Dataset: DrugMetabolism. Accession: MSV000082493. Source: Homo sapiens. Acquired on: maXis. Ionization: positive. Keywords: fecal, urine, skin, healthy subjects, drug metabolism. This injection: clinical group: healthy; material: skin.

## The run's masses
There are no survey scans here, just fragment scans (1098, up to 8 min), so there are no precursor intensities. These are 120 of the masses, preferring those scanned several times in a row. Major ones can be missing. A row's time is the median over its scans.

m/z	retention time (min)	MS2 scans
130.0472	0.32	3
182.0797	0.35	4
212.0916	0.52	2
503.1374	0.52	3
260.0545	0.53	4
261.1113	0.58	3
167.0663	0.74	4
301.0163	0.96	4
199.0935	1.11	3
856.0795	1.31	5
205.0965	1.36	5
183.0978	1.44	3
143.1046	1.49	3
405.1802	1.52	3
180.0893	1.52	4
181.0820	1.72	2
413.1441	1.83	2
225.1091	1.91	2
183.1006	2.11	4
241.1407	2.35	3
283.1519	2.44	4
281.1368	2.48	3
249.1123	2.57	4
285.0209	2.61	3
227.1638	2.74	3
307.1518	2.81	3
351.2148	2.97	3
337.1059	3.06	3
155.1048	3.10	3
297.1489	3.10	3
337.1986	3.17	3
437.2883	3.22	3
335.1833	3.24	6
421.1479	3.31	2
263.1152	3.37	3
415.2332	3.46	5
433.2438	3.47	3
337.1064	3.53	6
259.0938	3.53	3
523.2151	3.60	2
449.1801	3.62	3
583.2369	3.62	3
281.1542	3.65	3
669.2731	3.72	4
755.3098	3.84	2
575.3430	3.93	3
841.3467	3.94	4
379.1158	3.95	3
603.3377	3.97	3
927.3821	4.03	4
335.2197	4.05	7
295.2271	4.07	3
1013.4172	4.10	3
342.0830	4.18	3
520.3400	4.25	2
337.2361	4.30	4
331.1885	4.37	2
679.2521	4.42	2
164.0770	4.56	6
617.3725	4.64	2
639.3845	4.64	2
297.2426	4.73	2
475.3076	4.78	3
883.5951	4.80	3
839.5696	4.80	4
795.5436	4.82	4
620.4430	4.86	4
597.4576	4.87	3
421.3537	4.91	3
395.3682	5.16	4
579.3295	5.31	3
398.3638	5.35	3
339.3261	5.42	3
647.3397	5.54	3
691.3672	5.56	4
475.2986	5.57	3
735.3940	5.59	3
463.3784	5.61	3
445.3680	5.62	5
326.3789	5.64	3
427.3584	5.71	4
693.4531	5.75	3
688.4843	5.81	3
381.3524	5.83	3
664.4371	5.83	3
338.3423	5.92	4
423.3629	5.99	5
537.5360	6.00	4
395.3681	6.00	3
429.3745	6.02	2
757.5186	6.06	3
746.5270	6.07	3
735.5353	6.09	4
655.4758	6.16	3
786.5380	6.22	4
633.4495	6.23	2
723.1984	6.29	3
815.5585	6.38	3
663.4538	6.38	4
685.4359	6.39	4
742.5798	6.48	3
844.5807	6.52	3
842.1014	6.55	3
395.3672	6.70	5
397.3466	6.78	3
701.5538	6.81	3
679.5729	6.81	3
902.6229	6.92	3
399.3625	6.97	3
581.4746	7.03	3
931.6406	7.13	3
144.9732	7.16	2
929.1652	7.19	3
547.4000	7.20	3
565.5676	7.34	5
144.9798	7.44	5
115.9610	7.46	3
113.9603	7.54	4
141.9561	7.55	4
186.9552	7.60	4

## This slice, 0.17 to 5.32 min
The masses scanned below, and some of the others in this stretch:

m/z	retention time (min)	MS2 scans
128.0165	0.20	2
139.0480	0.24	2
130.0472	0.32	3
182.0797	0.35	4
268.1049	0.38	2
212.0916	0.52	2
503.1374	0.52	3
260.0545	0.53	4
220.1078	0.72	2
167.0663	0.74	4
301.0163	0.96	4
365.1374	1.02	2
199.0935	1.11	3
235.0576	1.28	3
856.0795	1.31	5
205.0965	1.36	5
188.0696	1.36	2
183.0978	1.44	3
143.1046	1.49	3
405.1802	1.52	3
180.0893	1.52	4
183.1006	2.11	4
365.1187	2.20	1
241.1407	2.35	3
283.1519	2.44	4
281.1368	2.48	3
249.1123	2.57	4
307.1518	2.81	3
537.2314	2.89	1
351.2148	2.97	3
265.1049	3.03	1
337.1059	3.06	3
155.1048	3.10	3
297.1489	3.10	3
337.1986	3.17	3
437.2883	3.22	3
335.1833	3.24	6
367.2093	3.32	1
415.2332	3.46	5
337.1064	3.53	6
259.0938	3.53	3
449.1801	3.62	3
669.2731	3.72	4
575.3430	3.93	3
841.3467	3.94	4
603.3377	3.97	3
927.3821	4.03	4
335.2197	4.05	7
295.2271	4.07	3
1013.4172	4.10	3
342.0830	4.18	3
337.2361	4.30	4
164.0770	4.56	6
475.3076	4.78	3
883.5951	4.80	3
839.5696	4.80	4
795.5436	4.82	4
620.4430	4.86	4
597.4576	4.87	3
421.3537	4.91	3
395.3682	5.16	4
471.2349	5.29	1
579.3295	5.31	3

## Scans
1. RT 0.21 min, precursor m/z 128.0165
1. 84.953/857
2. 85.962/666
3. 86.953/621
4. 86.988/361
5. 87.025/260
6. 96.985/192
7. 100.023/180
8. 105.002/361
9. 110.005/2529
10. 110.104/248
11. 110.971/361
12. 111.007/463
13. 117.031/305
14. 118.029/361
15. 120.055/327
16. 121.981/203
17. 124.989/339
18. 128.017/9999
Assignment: Tentatively Pyrithione, On1ccccc1=S (C5H5NOS, [M+H]+).

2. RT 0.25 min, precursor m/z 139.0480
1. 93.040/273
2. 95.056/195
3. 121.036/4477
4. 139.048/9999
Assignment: Tentative composition C4H8N2NaO2+.
Assigned peaks: 95.056 = C3H8N2Na+ (loss of CO2) | 121.036 = C4H6N2NaO+ (loss of H2O) | 139.048 = C4H8N2NaO2+ precursor

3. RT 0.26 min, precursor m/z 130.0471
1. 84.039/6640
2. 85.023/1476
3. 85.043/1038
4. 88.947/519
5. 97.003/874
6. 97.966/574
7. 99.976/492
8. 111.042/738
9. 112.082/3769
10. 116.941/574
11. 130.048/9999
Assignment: Tentative composition C3H9NNaO3+. A better scan would help confirm this.

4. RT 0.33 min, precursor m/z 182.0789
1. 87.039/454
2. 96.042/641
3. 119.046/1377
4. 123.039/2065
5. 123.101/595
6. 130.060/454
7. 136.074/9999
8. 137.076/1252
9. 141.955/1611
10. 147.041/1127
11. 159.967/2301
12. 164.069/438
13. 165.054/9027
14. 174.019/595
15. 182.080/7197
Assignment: Likely Tyrosine, NC(Cc1ccc(O)cc1)C(=O)O (C9H11NO3, [M+H]+). Class: Carboxylic acids and derivatives. A better scan would help confirm this.
Ranked candidates for C9H11NO3 [M+H]+: Tyrosine, NC(Cc1ccc(O)cc1)C(=O)O, p=0.86 | something else, p=0.14
Assigned peaks: 136.074 = C8H10NO+ tyrosine immonium | 164.069 = C9H10NO2+ (loss of H2O) | 165.054 = C9H9O3+ (loss of NH3) | 182.080 = C9H12NO3+ precursor

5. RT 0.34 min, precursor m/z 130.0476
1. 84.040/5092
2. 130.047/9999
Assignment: The ion is C3H9NNaO3+. A better scan would help confirm this.

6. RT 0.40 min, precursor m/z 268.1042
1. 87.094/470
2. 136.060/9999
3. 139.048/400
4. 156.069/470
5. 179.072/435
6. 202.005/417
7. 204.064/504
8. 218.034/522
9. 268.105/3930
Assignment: Likely Adenosine, Nc1ncnc2c1ncn2C1OC(CO)C(O)C1O or a close isomer (C10H13N5O4, [M+H]+). A better scan would help confirm this.
Ranked candidates for C10H13N5O4 [M+H]+: Adenosine, Nc1ncnc2c1ncn2C1OC(CO)C(O)C1O, p=0.44 | something else, p=0.56

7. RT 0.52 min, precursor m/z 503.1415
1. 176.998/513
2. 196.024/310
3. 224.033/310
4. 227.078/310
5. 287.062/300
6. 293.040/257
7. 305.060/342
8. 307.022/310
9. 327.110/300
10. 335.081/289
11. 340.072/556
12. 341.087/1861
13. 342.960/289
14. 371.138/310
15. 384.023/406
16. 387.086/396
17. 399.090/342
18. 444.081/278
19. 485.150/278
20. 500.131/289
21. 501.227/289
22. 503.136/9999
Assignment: Mass differences fit C6H10O5 to 341.087, C6H8O6 to 327.110. Formula: undetermined. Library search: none.

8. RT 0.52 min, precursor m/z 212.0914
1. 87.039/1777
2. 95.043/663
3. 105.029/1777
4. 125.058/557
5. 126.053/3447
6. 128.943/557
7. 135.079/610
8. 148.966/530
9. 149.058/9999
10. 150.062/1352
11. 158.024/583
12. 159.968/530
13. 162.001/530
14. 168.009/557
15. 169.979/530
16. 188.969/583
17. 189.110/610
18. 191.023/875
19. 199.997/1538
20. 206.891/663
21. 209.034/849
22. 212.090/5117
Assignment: Tentative composition C10H14NO4+.
Assigned peaks: 125.058 = C7H9O2+ (loss of C3H5NO2) | 135.079 = C9H11O+ (loss of CH3NO3) | 149.058 = C9H9O2+ (loss of CH5NO2) | 212.090 = C10H14NO4+ precursor

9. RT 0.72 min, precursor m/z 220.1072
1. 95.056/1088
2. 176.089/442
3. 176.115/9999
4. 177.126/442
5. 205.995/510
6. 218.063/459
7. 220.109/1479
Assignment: Tentative composition C11H14N3O2+. This spectrum alone may not be enough to confirm it.

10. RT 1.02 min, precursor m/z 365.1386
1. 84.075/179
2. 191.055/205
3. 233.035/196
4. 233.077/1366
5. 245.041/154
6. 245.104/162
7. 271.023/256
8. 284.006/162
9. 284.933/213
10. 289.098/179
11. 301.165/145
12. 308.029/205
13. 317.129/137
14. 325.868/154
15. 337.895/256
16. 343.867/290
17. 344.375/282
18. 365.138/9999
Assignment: Tentative composition C20H22NaO5+. This ion alone may not settle the call.

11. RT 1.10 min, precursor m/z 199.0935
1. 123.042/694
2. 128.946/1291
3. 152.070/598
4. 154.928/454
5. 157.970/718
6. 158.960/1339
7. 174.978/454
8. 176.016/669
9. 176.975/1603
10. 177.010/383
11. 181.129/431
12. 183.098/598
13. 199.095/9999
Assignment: Tentative composition C8H16NaO4+. This ion alone may not settle the call.

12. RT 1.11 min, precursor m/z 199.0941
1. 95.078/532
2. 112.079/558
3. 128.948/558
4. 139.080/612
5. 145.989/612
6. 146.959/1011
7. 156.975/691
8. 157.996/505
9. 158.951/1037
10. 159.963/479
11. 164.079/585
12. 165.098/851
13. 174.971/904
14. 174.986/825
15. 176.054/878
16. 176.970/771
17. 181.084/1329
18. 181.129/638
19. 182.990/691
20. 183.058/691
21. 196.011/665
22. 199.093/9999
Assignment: The ion is C8H16NaO4+. This ion alone may not settle the call.

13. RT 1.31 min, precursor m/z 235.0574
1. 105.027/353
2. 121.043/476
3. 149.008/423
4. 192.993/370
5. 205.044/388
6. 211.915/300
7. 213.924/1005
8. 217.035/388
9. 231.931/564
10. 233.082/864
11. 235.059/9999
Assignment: The ion is C10H12NaO5+. This ion alone may not settle the call.

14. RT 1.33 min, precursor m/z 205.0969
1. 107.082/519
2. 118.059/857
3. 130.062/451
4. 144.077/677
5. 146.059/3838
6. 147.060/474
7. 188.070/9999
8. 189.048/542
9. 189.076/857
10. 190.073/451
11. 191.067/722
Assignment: Likely Tryptophan, NC(Cc1c[nH]c2ccccc12)C(=O)O (C11H12N2O2, [M+H]+). Class: Indoles and derivatives.
Ranked candidates for C11H12N2O2 [M+H]+: Tryptophan, NC(Cc1c[nH]c2ccccc12)C(=O)O, p=0.81 | something else, p=0.19
Assigned peaks: 146.059 = C9H8NO+ (loss of C2H5NO) | 188.070 = C11H10NO2+ (loss of NH3)

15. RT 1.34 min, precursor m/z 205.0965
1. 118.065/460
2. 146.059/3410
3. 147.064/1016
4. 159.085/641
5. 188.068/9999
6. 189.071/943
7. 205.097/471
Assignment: Likely Tryptophan, NC(Cc1c[nH]c2ccccc12)C(=O)O (C11H12N2O2, [M+H]+). Class: Indoles and derivatives. A better scan would help confirm this.
Ranked candidates for C11H12N2O2 [M+H]+: Tryptophan, NC(Cc1c[nH]c2ccccc12)C(=O)O, p=0.87 | something else, p=0.13
Assigned peaks: 118.065 = C8H8N+ (*c1c[nH]c2ccccc12) | 146.059 = C9H8NO+ (loss of C2H5NO) | 188.068 = C11H10NO2+ (loss of NH3) | 205.097 = C11H13N2O2+ precursor

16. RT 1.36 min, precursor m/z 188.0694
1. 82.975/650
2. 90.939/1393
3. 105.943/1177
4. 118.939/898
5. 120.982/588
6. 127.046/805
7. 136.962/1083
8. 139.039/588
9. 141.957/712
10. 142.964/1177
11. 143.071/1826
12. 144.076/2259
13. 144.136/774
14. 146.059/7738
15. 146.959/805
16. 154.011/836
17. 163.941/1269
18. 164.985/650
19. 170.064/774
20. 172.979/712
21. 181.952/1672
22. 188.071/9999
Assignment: Appears at about the same time as scan 14, and together they fit one molecule, C11H12N2O2, as [M+H]+ there and [M+H-NH3]+ here. The ion is then C11H10NO2+.

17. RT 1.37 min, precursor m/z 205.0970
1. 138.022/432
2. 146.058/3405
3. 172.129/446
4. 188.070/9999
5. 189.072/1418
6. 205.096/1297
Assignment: Likely Tryptophan, NC(Cc1c[nH]c2ccccc12)C(=O)O (C11H12N2O2, [M+H]+). Class: Indoles and derivatives.
Ranked candidates for C11H12N2O2 [M+H]+: Tryptophan, NC(Cc1c[nH]c2ccccc12)C(=O)O, p=0.83 | something else, p=0.17
Assigned peaks: 146.058 = C9H8NO+ (loss of C2H5NO) | 188.070 = C11H10NO2+ (loss of NH3) | 205.096 = C11H13N2O2+ precursor

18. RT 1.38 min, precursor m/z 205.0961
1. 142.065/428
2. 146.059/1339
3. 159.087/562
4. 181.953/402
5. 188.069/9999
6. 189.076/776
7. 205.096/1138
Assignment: Likely Tryptophan, NC(Cc1c[nH]c2ccccc12)C(=O)O (C11H12N2O2, [M+H]+). Class: Indoles and derivatives.
Ranked candidates for C11H12N2O2 [M+H]+: Tryptophan, NC(Cc1c[nH]c2ccccc12)C(=O)O, p=0.77 | something else, p=0.23
Assigned peaks: 142.065 = C10H8N+ (loss of CH5NO2) | 146.059 = C9H8NO+ (loss of C2H5NO) | 188.069 = C11H10NO2+ (loss of NH3) | 205.096 = C11H13N2O2+ precursor

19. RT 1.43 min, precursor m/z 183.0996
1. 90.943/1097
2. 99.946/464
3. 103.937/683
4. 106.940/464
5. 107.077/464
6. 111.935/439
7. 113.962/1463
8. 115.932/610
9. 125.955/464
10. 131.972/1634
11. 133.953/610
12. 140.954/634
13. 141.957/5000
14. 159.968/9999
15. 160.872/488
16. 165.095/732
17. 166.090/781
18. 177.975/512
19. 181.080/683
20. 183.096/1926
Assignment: Reads as inorganic or metal-containing ion.

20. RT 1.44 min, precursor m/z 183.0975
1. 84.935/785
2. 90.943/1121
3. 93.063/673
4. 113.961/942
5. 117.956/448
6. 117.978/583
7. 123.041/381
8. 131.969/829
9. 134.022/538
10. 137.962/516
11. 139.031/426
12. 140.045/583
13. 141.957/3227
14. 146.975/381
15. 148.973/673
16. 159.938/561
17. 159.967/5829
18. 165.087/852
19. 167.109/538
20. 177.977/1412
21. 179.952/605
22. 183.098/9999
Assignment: Reads as inorganic or metal-containing ion.

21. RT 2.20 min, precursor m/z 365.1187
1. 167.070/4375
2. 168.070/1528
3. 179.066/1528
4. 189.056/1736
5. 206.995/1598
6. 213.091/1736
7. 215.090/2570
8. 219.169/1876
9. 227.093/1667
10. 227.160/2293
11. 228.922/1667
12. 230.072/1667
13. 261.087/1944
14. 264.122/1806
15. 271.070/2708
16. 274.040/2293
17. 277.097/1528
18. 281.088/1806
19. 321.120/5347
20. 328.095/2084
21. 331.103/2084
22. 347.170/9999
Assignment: Formula: undetermined. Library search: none.

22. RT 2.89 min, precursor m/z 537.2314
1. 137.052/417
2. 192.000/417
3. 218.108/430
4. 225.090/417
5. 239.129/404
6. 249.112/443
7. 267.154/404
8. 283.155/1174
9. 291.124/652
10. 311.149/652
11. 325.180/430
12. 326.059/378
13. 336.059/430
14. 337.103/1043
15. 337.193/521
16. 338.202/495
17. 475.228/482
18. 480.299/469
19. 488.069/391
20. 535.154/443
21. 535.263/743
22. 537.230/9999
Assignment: Tentative composition C25H38NaO11+. This ion alone may not settle the call.
Assigned peaks: 249.112 = C14H17O4+ | 267.154 = C13H24NaO4+ | 283.155 = C15H23O5+ | 291.124 = C16H19O5+ | 311.149 = C16H23O6+ | 475.228 = C24H36NaO8+ (loss of CH2O3) | 537.230 = C25H38NaO11+ precursor

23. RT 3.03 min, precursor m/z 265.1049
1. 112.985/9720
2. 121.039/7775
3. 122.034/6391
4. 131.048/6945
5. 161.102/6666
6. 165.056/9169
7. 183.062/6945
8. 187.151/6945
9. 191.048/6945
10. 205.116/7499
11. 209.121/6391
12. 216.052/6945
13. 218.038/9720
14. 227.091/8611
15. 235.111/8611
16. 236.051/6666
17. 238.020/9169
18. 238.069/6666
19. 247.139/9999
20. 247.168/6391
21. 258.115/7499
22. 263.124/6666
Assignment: Tentative composition C14H17O5+. A better scan would help confirm this.

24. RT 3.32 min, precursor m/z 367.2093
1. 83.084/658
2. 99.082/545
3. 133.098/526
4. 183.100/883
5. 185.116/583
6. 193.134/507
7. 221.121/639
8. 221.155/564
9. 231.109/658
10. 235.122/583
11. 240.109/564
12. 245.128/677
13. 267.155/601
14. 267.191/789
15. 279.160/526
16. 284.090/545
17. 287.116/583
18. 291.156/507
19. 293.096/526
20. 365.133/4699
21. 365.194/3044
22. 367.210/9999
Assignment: Low-mass fragments fit 83.084 C6H11+. Formula: undetermined. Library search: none.

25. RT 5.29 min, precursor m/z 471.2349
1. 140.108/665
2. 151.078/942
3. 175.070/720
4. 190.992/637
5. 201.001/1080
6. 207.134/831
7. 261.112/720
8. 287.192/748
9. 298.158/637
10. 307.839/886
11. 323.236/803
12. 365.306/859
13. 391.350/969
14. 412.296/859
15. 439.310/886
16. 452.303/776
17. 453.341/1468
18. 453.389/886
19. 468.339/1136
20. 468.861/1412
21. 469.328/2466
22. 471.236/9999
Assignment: Formula: undetermined. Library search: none.

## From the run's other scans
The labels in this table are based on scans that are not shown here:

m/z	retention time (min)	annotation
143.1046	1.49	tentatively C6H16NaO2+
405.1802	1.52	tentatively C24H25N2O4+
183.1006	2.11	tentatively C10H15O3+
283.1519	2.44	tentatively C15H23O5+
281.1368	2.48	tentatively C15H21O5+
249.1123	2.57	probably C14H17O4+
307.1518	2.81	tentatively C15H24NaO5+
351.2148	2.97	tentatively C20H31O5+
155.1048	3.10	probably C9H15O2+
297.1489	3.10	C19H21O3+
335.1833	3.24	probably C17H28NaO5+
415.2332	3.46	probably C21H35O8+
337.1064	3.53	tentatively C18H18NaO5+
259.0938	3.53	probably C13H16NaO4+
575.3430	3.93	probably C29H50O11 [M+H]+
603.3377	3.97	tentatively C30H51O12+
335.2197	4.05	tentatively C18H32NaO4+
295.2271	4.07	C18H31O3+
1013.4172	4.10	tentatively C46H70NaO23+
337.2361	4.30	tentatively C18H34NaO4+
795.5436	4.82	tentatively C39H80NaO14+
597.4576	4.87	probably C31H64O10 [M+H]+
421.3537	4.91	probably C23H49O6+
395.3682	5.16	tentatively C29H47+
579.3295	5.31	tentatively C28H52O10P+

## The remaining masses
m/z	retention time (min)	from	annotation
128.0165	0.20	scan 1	tentatively Pyrithione, C5H5NOS [M+H]+
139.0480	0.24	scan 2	tentatively C4H8N2NaO2+
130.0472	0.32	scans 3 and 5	tentatively C3H9NNaO3+
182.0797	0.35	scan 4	likely Tyrosine, C9H11NO3 [M+H]+
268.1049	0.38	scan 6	likely Adenosine or an isomer, C10H13N5O4 [M+H]+
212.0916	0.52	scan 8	tentatively C10H14NO4+
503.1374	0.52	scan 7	unknown
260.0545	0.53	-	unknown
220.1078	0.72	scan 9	tentatively C11H14N3O2+
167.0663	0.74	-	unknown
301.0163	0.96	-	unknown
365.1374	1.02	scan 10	tentatively C20H22NaO5+
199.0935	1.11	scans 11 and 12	tentatively C8H16NaO4+
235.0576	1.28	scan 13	probably C10H12NaO5+
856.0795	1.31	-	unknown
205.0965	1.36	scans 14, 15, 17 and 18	likely Tryptophan, C11H12N2O2 [M+H]+
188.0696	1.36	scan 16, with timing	probably [M+H-NH3]+ of the molecule that gives 205.0965 (likely Tryptophan)
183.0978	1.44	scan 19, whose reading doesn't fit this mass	unknown
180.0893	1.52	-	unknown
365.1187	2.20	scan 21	unknown
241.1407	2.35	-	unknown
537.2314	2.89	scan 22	tentatively C25H38NaO11+
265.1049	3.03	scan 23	tentatively C14H17O5+
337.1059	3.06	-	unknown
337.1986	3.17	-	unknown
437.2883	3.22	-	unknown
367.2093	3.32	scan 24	unknown
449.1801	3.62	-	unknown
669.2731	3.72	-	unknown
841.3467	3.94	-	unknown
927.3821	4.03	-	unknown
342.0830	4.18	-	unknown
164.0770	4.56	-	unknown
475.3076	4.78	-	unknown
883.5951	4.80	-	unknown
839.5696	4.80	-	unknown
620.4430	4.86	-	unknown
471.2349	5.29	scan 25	unknown

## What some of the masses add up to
- At 1.36 min, 2 masses probably come from one molecule, likely Tryptophan (C11H12N2O2): 205.0965 [M+H]+ and 188.0696 [M+H-NH3]+.